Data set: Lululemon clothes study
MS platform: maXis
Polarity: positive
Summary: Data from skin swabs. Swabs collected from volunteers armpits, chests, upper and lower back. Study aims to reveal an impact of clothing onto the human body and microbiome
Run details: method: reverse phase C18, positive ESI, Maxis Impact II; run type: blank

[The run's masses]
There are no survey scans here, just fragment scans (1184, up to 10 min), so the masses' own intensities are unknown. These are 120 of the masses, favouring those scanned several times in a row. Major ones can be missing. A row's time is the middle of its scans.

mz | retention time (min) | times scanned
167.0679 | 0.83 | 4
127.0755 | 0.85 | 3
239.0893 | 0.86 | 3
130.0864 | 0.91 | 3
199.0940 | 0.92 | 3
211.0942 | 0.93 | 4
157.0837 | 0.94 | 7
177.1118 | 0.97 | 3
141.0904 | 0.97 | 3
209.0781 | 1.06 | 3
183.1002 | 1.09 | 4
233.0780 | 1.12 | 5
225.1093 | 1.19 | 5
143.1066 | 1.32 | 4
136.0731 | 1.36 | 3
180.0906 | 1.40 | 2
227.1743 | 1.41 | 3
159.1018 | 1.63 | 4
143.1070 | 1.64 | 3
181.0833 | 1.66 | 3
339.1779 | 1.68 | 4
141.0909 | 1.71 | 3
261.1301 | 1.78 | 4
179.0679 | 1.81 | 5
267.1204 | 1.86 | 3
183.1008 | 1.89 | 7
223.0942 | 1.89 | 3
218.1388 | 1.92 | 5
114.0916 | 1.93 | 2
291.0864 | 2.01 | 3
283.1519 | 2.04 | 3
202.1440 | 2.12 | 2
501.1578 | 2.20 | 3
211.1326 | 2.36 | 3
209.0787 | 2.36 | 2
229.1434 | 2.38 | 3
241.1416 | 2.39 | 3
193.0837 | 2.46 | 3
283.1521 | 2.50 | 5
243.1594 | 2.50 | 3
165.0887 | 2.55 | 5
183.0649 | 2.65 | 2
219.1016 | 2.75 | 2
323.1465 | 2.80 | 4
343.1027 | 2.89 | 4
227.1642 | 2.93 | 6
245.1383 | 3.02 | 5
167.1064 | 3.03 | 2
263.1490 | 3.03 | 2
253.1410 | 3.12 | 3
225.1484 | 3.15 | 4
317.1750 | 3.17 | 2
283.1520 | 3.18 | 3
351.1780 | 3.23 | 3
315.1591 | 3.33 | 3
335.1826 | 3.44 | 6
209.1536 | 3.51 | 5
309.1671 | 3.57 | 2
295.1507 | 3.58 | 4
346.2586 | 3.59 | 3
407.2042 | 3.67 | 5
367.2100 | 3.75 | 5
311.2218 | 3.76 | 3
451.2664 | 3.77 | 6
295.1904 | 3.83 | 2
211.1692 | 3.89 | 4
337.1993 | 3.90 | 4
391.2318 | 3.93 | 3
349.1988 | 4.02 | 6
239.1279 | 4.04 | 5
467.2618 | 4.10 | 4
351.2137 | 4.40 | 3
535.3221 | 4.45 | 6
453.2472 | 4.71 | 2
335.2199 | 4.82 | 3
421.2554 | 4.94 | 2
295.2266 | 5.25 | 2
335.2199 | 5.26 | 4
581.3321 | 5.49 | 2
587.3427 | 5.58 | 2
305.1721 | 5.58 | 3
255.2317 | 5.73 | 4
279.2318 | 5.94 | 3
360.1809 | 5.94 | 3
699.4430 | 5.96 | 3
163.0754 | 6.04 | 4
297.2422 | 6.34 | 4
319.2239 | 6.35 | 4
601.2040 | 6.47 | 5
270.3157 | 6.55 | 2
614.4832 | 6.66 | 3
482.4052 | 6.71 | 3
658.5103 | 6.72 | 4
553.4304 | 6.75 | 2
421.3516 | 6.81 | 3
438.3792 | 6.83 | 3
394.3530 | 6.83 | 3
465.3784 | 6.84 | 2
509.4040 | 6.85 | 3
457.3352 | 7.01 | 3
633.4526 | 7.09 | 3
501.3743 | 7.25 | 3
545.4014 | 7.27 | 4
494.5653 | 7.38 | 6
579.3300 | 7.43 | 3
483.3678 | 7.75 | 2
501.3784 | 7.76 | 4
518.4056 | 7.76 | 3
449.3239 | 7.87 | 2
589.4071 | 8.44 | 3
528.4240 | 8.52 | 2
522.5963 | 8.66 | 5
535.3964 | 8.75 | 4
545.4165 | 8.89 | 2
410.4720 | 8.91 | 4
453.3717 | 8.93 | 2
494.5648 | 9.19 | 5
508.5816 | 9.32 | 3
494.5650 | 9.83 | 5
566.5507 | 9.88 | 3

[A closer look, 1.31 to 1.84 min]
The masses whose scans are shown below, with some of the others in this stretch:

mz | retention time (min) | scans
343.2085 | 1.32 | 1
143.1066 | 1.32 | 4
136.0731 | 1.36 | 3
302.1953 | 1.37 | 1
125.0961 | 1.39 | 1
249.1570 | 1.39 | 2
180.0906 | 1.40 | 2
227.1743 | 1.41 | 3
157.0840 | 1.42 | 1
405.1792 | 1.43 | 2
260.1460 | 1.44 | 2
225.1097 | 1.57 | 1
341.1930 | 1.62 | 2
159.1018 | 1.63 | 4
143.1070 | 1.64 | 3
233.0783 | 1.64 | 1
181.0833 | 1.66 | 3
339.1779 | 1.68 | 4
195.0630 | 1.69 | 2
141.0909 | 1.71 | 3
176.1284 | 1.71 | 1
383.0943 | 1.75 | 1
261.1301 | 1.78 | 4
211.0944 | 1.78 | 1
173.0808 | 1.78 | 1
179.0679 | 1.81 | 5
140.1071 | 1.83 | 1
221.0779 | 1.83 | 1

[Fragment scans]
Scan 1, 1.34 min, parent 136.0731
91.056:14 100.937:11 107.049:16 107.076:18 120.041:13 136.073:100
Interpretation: Tentative composition C6H11NNaO+. This scan alone may not settle the call.

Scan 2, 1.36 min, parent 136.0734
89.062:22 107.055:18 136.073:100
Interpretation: Tentative composition C6H11NNaO+. This scan alone may not settle the call.

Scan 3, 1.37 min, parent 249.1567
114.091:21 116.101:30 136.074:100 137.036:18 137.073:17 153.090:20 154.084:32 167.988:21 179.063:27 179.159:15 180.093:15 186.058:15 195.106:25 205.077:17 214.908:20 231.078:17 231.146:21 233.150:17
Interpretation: Ion formula C12H22N2NaO2+; adduct and structure open. This scan alone may not settle the call. Confidence 0.98.
Peak assignments:
114.091 C6H12NO+ (loss of C6H10NNaO)
136.074 C6H11NNaO+ (loss of C6H11NO)
137.073 C7H9N2O+
154.084 C6H13NNaO2+ (loss of C6H9N)
231.146 C12H20N2NaO+ (loss of H2O)

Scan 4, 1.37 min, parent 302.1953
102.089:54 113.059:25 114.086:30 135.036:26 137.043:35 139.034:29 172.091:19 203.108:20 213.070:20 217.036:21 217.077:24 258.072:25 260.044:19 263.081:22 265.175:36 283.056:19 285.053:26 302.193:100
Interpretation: Tentative composition C15H28NO5+. This scan alone may not settle the call. Some main peaks are unassigned, so the spectrum may be mixed.

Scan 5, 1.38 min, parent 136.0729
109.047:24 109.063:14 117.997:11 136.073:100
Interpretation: Tentative composition C6H11NNaO+. This scan alone may not settle the call.

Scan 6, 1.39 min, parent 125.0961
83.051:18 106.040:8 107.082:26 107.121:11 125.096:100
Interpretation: Ion C8H13O+, likely [M+H]+ of C8H12O; structure open.

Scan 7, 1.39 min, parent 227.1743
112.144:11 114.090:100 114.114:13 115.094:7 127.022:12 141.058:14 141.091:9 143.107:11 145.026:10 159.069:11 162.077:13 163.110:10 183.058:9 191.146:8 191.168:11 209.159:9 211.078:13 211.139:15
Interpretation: Ion formula C12H23N2O2+; adduct and structure open. This scan alone may not settle the call. Confidence 0.95.
Peak assignments:
114.090 C6H12NO+ (loss of C6H11NO)
141.091 C8H13O2+ (loss of C4H10N2)
143.107 C8H15O2+ (loss of C4H8N2)
163.110 C11H15O+

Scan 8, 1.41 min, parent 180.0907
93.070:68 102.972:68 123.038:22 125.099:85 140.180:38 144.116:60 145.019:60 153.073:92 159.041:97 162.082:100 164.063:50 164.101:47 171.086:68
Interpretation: Losses from the precursor: H2O to 162.082, HCl to 144.116. Formula: undetermined. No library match.

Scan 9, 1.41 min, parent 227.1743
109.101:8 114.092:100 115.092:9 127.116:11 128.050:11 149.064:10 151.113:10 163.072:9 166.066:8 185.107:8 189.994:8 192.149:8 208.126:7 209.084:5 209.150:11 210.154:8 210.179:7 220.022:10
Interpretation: Ion formula C12H23N2O2+; adduct and structure open. This scan alone may not settle the call. Confidence 0.95.
Peak assignments:
109.101 C8H13+ (loss of C4H10N2O2)
114.092 C6H12NO+ (loss of C6H11NO)
151.113 C10H15O+ (loss of C2H8N2O)

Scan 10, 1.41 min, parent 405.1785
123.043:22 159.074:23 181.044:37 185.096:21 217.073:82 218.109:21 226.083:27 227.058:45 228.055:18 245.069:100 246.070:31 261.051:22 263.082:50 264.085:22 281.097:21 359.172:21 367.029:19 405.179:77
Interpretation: Losses from the precursor: CH2O2 to 359.172. Formula: undetermined. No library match.

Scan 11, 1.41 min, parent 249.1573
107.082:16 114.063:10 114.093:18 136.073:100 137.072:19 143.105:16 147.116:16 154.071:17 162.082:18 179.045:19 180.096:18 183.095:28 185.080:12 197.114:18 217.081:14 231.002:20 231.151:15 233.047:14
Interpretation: Ion formula C12H22N2NaO2+; adduct and structure open. This scan alone may not settle the call. Confidence 0.98.
Peak assignments:
114.093 C6H12NO+ (loss of C6H10NNaO)
136.073 C6H11NNaO+ (loss of C6H11NO)
137.072 C7H9N2O+

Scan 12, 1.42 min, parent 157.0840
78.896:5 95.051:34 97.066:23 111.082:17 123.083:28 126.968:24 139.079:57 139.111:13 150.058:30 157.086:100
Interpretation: Tentative composition C8H13O3+. This scan alone may not settle the call. Some main peaks are unassigned, so the spectrum may be mixed.

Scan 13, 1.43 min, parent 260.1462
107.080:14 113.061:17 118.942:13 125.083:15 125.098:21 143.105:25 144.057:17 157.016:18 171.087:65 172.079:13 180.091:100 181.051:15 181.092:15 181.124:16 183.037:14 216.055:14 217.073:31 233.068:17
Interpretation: Small ions: 113.061 C6H9O2+, 107.080 C3H11N2O2+. Formula: undetermined. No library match.

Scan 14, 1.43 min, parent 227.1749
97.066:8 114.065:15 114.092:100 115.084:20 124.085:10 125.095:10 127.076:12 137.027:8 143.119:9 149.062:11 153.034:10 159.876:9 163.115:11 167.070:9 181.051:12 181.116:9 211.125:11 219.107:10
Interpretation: Ion formula C12H23N2O2+; adduct and structure open. This scan alone may not settle the call. Confidence 0.97.
Peak assignments:
97.066 C6H9O+ (loss of C6H14N2O)
114.092 C6H12NO+ (loss of C6H11NO)
125.095 C8H13O+ (loss of C4H10N2O)
127.076 C7H11O2+ (loss of C5H12N2)
143.119 C7H15N2O+ (loss of C5H8O)

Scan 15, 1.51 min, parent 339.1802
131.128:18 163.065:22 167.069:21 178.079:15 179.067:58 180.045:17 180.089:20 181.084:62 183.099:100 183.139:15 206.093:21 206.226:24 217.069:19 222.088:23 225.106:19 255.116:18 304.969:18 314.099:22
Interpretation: Small ions: 131.128 C5H15N4+. Tentative formulas, best first: C19H23N4O2+ 0.13. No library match.

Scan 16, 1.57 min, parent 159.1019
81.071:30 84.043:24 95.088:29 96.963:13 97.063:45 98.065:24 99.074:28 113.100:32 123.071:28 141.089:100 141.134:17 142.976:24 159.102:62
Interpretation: Tentative composition C8H15O3+.

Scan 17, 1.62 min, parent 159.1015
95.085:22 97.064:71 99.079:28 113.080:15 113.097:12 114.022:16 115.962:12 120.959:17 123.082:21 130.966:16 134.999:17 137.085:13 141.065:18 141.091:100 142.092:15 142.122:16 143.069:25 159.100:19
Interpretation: Ion C8H15O3+, likely [M+H]+ of C8H14O3; structure open. This scan alone may not settle the call. Confidence 0.77.
Candidates for C8H14O3 [M+H]+, with the chance of each:
4-hydroxy-4-methyl-5-propan-2-yloxolan-2-one, CC(C)C1OC(=O)CC1(C)O (9%)
2-methyl-3,3a,4,5,6,7a-hexahydro-2H-furo[2,3-b]pyran-3-ol, CC1OC2OCCCC2C1O (4%)
other (87%)
Peak assignments:
95.085 C7H11+ (loss of CH2O2 + H2O)
97.064 C6H9O+ (loss of C2H6O2)
99.079 C6H11O+ (loss of C2H4O2)
113.097 C7H13O+ (loss of CH2O2)
123.082 C8H11O+ (loss of 2 H2O)
141.091 C8H13O2+ (loss of H2O)
143.069 C7H11O3+ (loss of CH4)

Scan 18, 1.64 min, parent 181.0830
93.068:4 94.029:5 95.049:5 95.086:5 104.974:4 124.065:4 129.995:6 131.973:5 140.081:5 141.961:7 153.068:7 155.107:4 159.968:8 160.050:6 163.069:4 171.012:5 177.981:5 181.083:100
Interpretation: Appears at about the same time as scan 17, and the two masses fit one molecule, C8H14O3, as [M+H]+ there and [M+Na]+ here. So this ion is probably C8H14NaO3+.

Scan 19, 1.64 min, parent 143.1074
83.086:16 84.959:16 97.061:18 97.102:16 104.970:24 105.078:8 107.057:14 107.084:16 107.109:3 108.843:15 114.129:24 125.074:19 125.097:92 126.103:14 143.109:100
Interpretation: Losses from the precursor: H2O to 125.097, CH2O2 to 97.102, C2H4O2 to 83.086. Small ions: 97.102 C7H13+, 83.086 C6H11+. Formula: undetermined. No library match.

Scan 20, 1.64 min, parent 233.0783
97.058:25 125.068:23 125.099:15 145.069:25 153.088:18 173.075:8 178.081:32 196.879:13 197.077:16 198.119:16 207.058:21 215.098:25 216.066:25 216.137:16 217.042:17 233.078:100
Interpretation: Tentative composition C11H14NaO4+. Another ion of the same compound would help confirm this. Some main peaks are unassigned, so the spectrum may be mixed.

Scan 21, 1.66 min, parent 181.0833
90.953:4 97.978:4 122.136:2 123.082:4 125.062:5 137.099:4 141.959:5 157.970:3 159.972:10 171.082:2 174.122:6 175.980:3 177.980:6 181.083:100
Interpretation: Comes out with scan 17, and the two masses fit one molecule, C8H14O3, as [M+H]+ there and [M+Na]+ here. From this scan alone: Likely inorganic or metal-containing ion. This scan alone may not settle the call. Confidence 0.78.

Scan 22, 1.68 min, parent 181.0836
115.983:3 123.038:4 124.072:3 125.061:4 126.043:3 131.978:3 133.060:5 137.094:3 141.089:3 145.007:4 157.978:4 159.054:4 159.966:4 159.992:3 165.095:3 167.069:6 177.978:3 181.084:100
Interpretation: Appears at about the same time as scan 17, and together they fit one molecule, C8H14O3, as [M+H]+ there and [M+Na]+ here. The ion is then C8H14NaO3+.

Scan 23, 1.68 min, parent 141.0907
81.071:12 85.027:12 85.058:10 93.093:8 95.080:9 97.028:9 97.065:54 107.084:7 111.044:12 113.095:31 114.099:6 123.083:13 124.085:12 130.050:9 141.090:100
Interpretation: Tentative composition C8H13O2+. Confidence 0.87.
Peak assignments:
81.071 C6H9+ (loss of C2H4O2)
85.027 C4H5O2+ (loss of C4H8)
97.028 C5H5O2+ (loss of C3H8)
97.065 C6H9O+ (loss of C2H4O)
111.044 C6H7O2+ (loss of C2H6)
113.095 C7H13O+ (loss of CO)
141.090 C8H13O2+ (precursor)

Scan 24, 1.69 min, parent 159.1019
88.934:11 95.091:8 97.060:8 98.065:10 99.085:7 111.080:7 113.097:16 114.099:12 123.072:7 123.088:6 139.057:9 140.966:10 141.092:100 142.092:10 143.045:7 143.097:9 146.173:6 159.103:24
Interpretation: Ion formula C8H15O3+; adduct and structure open. Confidence 0.91.
Peak assignments:
111.080 C7H11O+ (loss of CH4O2)
113.097 C7H13O+ (loss of CH2O2)
141.092 C8H13O2+ (loss of H2O)
159.103 C8H15O3+ (precursor)

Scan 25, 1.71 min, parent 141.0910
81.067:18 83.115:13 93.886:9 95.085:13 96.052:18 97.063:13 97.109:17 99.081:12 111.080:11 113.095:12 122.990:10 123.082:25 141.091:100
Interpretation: Ion C8H13O2+, likely [M+H]+ of C8H12O2; structure open. Confidence 0.81.
Candidates for C8H12O2 [M+H]+, with the chance of each:
Dimedone, CC1(C)CC(=O)CC(=O)C1 (8%)
2-acetyl-2-methylcyclopentan-1-one, CC(=O)C1(C)CCCC1=O (6%)
2,2,4-trimethylcyclopentane-1,3-dione, CC1CC(=O)C(C)(C)C1=O (6%)
other (80%)
Peak assignments:
95.085 C7H11+ (loss of CH2O2)
97.063 C6H9O+ (loss of C2H4O)
99.081 C6H11O+ (loss of C2H2O)
111.080 C7H11O+ (loss of CH2O)
113.095 C7H13O+ (loss of CO)
123.082 C8H11O+ (loss of H2O)
141.091 C8H13O2+ (precursor)

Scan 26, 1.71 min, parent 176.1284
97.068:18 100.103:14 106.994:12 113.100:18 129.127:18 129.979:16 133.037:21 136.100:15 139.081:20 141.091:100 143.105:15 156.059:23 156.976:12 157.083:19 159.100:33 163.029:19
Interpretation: Ion formula C8H18NO3+; adduct and structure open. Some main peaks are unassigned, so the spectrum may be mixed.

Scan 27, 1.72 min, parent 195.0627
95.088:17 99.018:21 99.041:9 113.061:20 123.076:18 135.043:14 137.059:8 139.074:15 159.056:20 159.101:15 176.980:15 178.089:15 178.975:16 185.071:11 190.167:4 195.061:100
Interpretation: Tentative composition C8H12NaO4+. This scan alone may not settle the call.

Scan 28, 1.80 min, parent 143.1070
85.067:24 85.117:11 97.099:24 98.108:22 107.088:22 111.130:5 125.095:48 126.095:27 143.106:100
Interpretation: Ion formula C8H15O2+; adduct and structure open. This scan alone may not settle the call.

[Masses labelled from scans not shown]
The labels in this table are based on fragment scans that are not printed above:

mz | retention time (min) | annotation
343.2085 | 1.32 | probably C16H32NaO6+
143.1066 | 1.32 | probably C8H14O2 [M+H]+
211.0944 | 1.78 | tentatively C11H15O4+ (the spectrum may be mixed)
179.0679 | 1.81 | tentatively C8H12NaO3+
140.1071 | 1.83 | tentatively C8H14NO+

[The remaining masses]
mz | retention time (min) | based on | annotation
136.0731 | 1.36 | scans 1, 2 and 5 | tentatively C6H11NNaO+
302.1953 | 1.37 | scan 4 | tentatively C15H28NO5+ (the spectrum may be mixed)
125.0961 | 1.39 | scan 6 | probably C8H12O [M+H]+
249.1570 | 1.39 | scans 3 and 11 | probably C12H22N2NaO2+
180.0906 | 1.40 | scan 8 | unknown
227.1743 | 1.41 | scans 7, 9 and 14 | probably C12H23N2O2+
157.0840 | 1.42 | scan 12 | tentatively C8H13O3+ (the spectrum may be mixed)
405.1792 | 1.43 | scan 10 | unknown
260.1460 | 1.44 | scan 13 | unknown
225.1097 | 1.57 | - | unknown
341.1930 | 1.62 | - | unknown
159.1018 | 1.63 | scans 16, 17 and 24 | probably C8H14O3 [M+H]+
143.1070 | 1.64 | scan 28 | probably C8H15O2+
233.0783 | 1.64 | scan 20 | tentatively C11H14NaO4+ (the spectrum may be mixed)
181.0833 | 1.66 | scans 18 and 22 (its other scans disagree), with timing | probably [M+Na]+ of the molecule that gives 159.1018 (C8H14O3)
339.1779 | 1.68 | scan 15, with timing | probably [2M+Na]+ of the molecule that gives 159.1018 (C8H14O3)
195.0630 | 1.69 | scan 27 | tentatively C8H12NaO4+
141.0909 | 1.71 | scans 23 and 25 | probably C8H12O2 [M+H]+
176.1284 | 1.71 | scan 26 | probably C8H18NO3+ (the spectrum may be mixed)
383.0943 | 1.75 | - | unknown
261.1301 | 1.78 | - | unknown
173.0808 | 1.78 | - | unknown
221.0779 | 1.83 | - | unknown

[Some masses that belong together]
- At 1.63 min, 3 masses probably come from one molecule, C8H14O3: 159.1018 [M+H]+, 181.0833 [M+Na]+ and 339.1779 [2M+Na]+.